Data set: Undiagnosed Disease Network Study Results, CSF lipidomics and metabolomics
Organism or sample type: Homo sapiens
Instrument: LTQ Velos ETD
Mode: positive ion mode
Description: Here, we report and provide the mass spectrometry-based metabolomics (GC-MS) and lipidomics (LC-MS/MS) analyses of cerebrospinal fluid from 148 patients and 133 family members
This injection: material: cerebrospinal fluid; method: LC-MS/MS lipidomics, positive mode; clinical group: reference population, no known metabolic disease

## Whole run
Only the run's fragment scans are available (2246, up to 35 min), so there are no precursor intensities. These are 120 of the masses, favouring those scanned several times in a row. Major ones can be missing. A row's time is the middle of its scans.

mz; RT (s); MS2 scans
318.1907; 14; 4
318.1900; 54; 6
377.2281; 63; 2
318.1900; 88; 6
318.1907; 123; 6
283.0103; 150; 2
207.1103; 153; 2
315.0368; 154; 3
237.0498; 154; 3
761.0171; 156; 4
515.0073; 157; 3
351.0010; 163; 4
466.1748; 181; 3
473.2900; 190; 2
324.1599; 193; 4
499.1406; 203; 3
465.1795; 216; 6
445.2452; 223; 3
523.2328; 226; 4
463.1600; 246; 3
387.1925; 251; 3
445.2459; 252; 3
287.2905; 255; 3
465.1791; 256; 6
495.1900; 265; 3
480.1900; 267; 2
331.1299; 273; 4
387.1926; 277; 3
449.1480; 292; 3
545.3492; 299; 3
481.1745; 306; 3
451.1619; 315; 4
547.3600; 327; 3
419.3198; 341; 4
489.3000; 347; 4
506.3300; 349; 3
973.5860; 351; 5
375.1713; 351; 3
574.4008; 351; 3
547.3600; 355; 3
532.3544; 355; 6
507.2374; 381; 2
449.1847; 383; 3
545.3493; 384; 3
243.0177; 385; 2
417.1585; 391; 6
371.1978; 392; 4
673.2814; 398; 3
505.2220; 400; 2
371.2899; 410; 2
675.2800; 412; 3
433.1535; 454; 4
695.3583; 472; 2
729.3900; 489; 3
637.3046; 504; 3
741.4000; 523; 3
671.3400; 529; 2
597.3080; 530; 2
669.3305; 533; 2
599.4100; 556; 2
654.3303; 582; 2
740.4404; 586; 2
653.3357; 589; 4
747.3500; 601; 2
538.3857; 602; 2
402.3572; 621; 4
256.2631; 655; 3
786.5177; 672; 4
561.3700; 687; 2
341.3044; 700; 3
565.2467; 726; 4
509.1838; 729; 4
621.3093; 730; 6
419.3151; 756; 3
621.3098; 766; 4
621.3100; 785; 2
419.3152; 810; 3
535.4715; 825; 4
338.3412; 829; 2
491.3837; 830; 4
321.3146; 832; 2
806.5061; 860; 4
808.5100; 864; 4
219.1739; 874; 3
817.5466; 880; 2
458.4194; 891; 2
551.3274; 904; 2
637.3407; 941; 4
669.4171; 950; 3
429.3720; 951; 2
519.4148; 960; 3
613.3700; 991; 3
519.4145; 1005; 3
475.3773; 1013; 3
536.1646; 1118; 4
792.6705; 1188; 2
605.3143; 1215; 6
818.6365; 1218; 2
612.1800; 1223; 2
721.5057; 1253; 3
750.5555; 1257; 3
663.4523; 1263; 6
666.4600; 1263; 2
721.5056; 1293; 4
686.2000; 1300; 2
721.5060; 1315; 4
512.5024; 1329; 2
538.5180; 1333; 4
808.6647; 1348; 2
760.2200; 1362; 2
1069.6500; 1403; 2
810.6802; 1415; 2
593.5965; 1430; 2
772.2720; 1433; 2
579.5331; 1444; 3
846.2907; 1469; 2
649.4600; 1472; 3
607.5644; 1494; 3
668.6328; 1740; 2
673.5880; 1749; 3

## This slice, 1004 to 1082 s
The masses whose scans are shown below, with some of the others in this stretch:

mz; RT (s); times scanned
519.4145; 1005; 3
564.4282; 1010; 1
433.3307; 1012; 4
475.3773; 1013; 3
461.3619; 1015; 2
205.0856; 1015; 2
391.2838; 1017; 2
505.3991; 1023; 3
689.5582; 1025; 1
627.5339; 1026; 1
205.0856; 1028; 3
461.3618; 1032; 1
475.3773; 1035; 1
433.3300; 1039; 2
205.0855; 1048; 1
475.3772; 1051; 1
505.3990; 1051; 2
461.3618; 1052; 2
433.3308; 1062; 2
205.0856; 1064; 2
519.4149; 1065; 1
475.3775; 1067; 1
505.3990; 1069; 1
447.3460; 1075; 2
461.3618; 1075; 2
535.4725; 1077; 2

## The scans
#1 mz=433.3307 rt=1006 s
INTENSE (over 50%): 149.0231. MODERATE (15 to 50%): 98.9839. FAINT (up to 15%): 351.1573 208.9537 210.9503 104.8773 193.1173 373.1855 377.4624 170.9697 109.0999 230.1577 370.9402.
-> Tentative composition C27H45O4+.
Chance of each structure for C27H44O4 [M+H]+:
- 2-O-decyl 1-O-nonyl benzene-1,2-dicarboxylate, CCCCCCCCCCOC(=O)c1ccccc1C(=O)OCCCCCCCCC (0.16)
- something else (0.84)
Annotated peaks:
- m/z 149.0231 C8H5O3+

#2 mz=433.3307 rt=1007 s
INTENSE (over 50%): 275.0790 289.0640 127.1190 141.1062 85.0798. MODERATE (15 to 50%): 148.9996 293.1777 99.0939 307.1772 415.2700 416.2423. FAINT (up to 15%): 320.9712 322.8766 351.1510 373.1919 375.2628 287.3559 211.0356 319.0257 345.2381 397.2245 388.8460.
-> Tentative composition C27H45O4+. This scan alone may not settle the call. Much of the strong signal is not assigned to this ion.

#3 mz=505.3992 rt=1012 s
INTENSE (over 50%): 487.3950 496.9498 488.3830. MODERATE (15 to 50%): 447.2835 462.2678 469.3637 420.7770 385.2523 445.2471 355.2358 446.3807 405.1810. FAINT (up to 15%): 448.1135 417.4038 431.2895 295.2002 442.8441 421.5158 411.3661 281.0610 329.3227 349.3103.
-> Tentative composition C30H53N2O4+. Much of the strong signal is not assigned to this ion.

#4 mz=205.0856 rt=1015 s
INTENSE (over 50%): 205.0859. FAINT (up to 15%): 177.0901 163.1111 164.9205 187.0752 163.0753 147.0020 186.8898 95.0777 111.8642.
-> The ion is C12H13O3+.

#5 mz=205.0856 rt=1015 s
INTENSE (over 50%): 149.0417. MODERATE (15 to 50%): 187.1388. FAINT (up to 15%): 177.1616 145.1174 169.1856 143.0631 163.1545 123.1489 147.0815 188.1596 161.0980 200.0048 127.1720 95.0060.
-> The ion is C12H13O3+. This scan alone may not settle the call. Much of the strong signal is not assigned to this ion.

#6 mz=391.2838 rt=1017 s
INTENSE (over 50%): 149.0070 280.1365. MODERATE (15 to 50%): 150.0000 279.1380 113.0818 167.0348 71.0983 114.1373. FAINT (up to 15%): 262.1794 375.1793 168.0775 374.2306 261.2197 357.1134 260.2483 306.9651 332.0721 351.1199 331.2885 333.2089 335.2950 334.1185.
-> Tentative composition C24H39O4+. Much of the strong signal is not assigned to this ion.

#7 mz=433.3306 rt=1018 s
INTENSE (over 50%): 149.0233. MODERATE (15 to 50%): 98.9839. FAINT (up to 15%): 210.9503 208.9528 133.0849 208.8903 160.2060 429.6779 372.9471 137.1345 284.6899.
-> Tentative composition C27H45O4+.
Chance of each structure for C27H44O4 [M+H]+:
- 2-O-decyl 1-O-nonyl benzene-1,2-dicarboxylate, CCCCCCCCCCOC(=O)c1ccccc1C(=O)OCCCCCCCCC (0.16)
- something else (0.84)
Annotated peaks:
- m/z 149.0233 C8H5O3+

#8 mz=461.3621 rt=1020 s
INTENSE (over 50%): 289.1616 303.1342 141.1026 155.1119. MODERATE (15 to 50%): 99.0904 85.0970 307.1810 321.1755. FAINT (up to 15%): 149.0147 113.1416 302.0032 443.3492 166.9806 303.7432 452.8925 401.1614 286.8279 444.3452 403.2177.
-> Tentative composition C29H49O4+. This scan alone may not settle the call. Much of the strong signal is not assigned to this ion.

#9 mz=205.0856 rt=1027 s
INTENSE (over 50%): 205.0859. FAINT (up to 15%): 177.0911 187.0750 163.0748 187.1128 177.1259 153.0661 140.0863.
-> Tentative composition C12H13O3+.
Annotated peaks:
- m/z 163.0748 C10H11O2+ loss of C2H2O
- m/z 177.0911 C11H13O2+ loss of CO
- m/z 187.0750 C12H11O2+ loss of H2O
- m/z 205.0859 C12H13O3+ precursor

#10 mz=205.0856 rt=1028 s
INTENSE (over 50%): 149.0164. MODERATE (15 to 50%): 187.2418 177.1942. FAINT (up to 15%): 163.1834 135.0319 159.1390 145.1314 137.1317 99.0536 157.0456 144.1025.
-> Tentative composition C12H13O3+. This scan alone may not settle the call. Much of the strong signal is not assigned to this ion.

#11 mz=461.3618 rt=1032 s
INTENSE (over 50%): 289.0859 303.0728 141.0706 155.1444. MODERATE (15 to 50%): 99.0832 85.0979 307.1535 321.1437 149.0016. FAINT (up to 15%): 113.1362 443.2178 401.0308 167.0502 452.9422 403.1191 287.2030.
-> Tentative composition C29H49O4+. This scan alone may not settle the call. Much of the strong signal is not assigned to this ion.

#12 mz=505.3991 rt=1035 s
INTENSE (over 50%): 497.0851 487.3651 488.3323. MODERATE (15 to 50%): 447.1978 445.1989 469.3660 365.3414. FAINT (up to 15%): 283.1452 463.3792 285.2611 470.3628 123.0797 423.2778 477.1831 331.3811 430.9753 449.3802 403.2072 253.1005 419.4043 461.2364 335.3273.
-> Tentative composition C30H53N2O4+. This scan alone may not settle the call. Much of the strong signal is not assigned to this ion.

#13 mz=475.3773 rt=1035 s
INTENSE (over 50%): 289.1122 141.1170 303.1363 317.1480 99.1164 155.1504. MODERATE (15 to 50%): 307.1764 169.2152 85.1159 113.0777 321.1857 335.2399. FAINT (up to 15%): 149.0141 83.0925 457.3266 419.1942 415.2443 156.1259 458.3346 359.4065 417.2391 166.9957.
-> Tentative composition C30H51O4+. This scan alone may not settle the call. Much of the strong signal is not assigned to this ion.

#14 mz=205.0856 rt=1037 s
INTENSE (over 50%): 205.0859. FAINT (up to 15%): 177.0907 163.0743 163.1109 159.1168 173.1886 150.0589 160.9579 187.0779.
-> Tentative composition C12H13O3+.

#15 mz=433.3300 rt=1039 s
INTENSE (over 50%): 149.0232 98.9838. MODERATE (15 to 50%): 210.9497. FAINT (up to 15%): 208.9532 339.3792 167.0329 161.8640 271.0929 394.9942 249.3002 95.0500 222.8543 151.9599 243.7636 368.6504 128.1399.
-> Tentative composition C27H45O4+.
Chance of each structure for C27H44O4 [M+H]+:
- 2-O-decyl 1-O-nonyl benzene-1,2-dicarboxylate, CCCCCCCCCCOC(=O)c1ccccc1C(=O)OCCCCCCCCC (0.16)
- something else (0.84)
Annotated peaks:
- m/z 149.0232 C8H5O3+

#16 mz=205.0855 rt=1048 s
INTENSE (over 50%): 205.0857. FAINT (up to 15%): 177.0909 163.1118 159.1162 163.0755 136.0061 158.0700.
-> Tentative composition C12H13O3+. This scan alone may not settle the call.

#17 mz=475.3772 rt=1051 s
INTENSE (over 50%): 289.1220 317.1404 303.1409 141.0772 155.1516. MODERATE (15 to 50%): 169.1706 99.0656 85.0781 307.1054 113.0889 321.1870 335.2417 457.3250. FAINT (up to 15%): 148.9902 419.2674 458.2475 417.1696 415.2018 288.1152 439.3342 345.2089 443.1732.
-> Tentative composition C30H51O4+. This scan alone may not settle the call. Much of the strong signal is not assigned to this ion.

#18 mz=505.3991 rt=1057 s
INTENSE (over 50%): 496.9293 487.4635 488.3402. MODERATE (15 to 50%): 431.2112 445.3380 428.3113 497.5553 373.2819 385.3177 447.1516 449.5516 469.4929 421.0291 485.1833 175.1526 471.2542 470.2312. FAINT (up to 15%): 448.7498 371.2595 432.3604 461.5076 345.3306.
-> Tentative composition C30H53N2O4+. This scan alone may not settle the call.

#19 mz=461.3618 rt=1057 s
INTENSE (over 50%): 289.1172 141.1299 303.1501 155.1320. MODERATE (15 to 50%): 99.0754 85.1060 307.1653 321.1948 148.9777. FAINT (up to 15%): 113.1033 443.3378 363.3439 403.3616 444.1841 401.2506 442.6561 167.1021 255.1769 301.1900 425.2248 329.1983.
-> The ion is C29H49O4+. This scan alone may not settle the call. Much of the strong signal is not assigned to this ion.

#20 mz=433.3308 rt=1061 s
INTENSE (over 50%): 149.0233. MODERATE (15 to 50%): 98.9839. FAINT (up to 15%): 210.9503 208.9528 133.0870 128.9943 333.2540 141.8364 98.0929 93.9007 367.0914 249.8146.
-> Tentative composition C27H45O4+.
Chance of each structure for C27H44O4 [M+H]+:
- 2-O-decyl 1-O-nonyl benzene-1,2-dicarboxylate, CCCCCCCCCCOC(=O)c1ccccc1C(=O)OCCCCCCCCC (0.16)
- something else (0.84)
Annotated peaks:
- m/z 149.0233 C8H5O3+

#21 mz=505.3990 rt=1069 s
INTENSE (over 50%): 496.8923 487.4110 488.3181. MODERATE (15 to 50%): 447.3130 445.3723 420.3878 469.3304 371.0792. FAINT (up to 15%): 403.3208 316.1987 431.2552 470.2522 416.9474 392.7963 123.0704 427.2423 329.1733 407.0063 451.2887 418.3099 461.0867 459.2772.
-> Tentative composition C30H53N2O4+. This scan alone may not settle the call. Much of the strong signal is not assigned to this ion.

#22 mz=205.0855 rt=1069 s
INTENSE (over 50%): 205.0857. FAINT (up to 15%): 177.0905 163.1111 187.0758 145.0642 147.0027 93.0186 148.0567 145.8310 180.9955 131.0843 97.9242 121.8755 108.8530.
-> Tentative composition C12H13O3+.

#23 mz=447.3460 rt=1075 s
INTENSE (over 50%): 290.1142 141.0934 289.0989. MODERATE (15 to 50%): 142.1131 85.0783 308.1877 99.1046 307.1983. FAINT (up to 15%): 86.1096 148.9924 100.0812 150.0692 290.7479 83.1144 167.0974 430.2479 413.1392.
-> Tentative composition C28H47O4+. This scan alone may not settle the call. Much of the strong signal is not assigned to this ion.

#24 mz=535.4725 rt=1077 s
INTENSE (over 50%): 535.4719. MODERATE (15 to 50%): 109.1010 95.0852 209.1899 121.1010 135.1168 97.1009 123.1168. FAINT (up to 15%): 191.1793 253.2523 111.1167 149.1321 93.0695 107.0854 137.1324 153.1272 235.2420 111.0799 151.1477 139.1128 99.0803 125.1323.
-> Tentative composition C34H63O4+.
Annotated peaks:
- m/z 93.0695 C7H9+
- m/z 95.0852 C7H11+
- m/z 97.1009 C7H13+
- m/z 99.0803 C6H11O+
- m/z 107.0854 C8H11+
- m/z 109.1010 C8H13+
- m/z 111.0799 C7H11O+
- m/z 111.1167 C8H15+
- m/z 121.1010 C9H13+
- m/z 123.1168 C9H15+
- m/z 125.1323 C9H17+
- m/z 135.1168 C10H15+
- m/z 137.1324 C10H17+
- m/z 139.1128 C9H15O+
- m/z 149.1321 C11H17+
- m/z 151.1477 C11H19+
- m/z 153.1272 C10H17O+
- m/z 191.1793 C14H23+
- m/z 209.1899 C14H25O+
- m/z 235.2420 C17H31+
- m/z 253.2523 C17H33O+
- m/z 535.4719 C34H63O4+ precursor

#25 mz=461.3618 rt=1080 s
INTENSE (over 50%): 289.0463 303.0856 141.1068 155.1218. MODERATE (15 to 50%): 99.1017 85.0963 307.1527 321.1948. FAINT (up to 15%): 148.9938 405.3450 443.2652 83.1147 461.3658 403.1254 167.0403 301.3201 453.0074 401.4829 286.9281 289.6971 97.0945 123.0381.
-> Tentative composition C29H49O4+. This scan alone may not settle the call. Much of the strong signal is not assigned to this ion.

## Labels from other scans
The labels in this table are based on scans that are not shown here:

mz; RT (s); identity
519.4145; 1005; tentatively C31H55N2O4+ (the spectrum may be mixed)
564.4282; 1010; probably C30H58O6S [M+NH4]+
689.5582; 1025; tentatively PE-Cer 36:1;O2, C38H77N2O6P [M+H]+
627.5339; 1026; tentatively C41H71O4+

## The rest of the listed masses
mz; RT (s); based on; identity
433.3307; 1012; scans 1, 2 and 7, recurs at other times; tentatively C27H45O4+ (perhaps background, or a peak's tail)
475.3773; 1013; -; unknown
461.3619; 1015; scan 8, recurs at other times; tentatively C29H49O4+ (the spectrum may be mixed) (perhaps background, or a peak's tail)
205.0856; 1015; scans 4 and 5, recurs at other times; probably C12H13O3+ (perhaps background, or a peak's tail)
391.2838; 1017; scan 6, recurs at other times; tentatively C24H39O4+ (the spectrum may be mixed) (perhaps background, or a peak's tail)
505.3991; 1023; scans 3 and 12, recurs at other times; tentatively C30H53N2O4+ (the spectrum may be mixed) (perhaps background, or a peak's tail)
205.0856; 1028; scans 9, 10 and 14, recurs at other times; tentatively C12H13O3+ (perhaps background, or a peak's tail)
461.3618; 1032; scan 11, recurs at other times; tentatively C29H49O4+ (the spectrum may be mixed) (perhaps background, or a peak's tail)
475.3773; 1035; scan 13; tentatively C30H51O4+ (the spectrum may be mixed)
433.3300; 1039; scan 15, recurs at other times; tentatively C27H45O4+ (perhaps background, or a peak's tail)
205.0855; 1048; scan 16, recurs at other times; tentatively C12H13O3+ (perhaps background, or a peak's tail)
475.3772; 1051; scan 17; tentatively C30H51O4+ (the spectrum may be mixed)
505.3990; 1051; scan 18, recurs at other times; tentatively C30H53N2O4+ (perhaps background, or a peak's tail)
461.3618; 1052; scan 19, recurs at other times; probably C29H49O4+ (the spectrum may be mixed) (perhaps background, or a peak's tail)
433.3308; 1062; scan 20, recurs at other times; tentatively C27H45O4+ (perhaps background, or a peak's tail)
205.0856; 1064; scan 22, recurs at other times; tentatively C12H13O3+ (perhaps background, or a peak's tail)
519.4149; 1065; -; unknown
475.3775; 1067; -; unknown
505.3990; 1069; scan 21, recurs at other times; tentatively C30H53N2O4+ (the spectrum may be mixed) (perhaps background, or a peak's tail)
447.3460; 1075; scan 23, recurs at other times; tentatively C28H47O4+ (the spectrum may be mixed) (perhaps background, or a peak's tail)
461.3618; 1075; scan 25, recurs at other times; tentatively C29H49O4+ (the spectrum may be mixed) (perhaps background, or a peak's tail)
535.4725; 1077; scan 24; tentatively C34H63O4+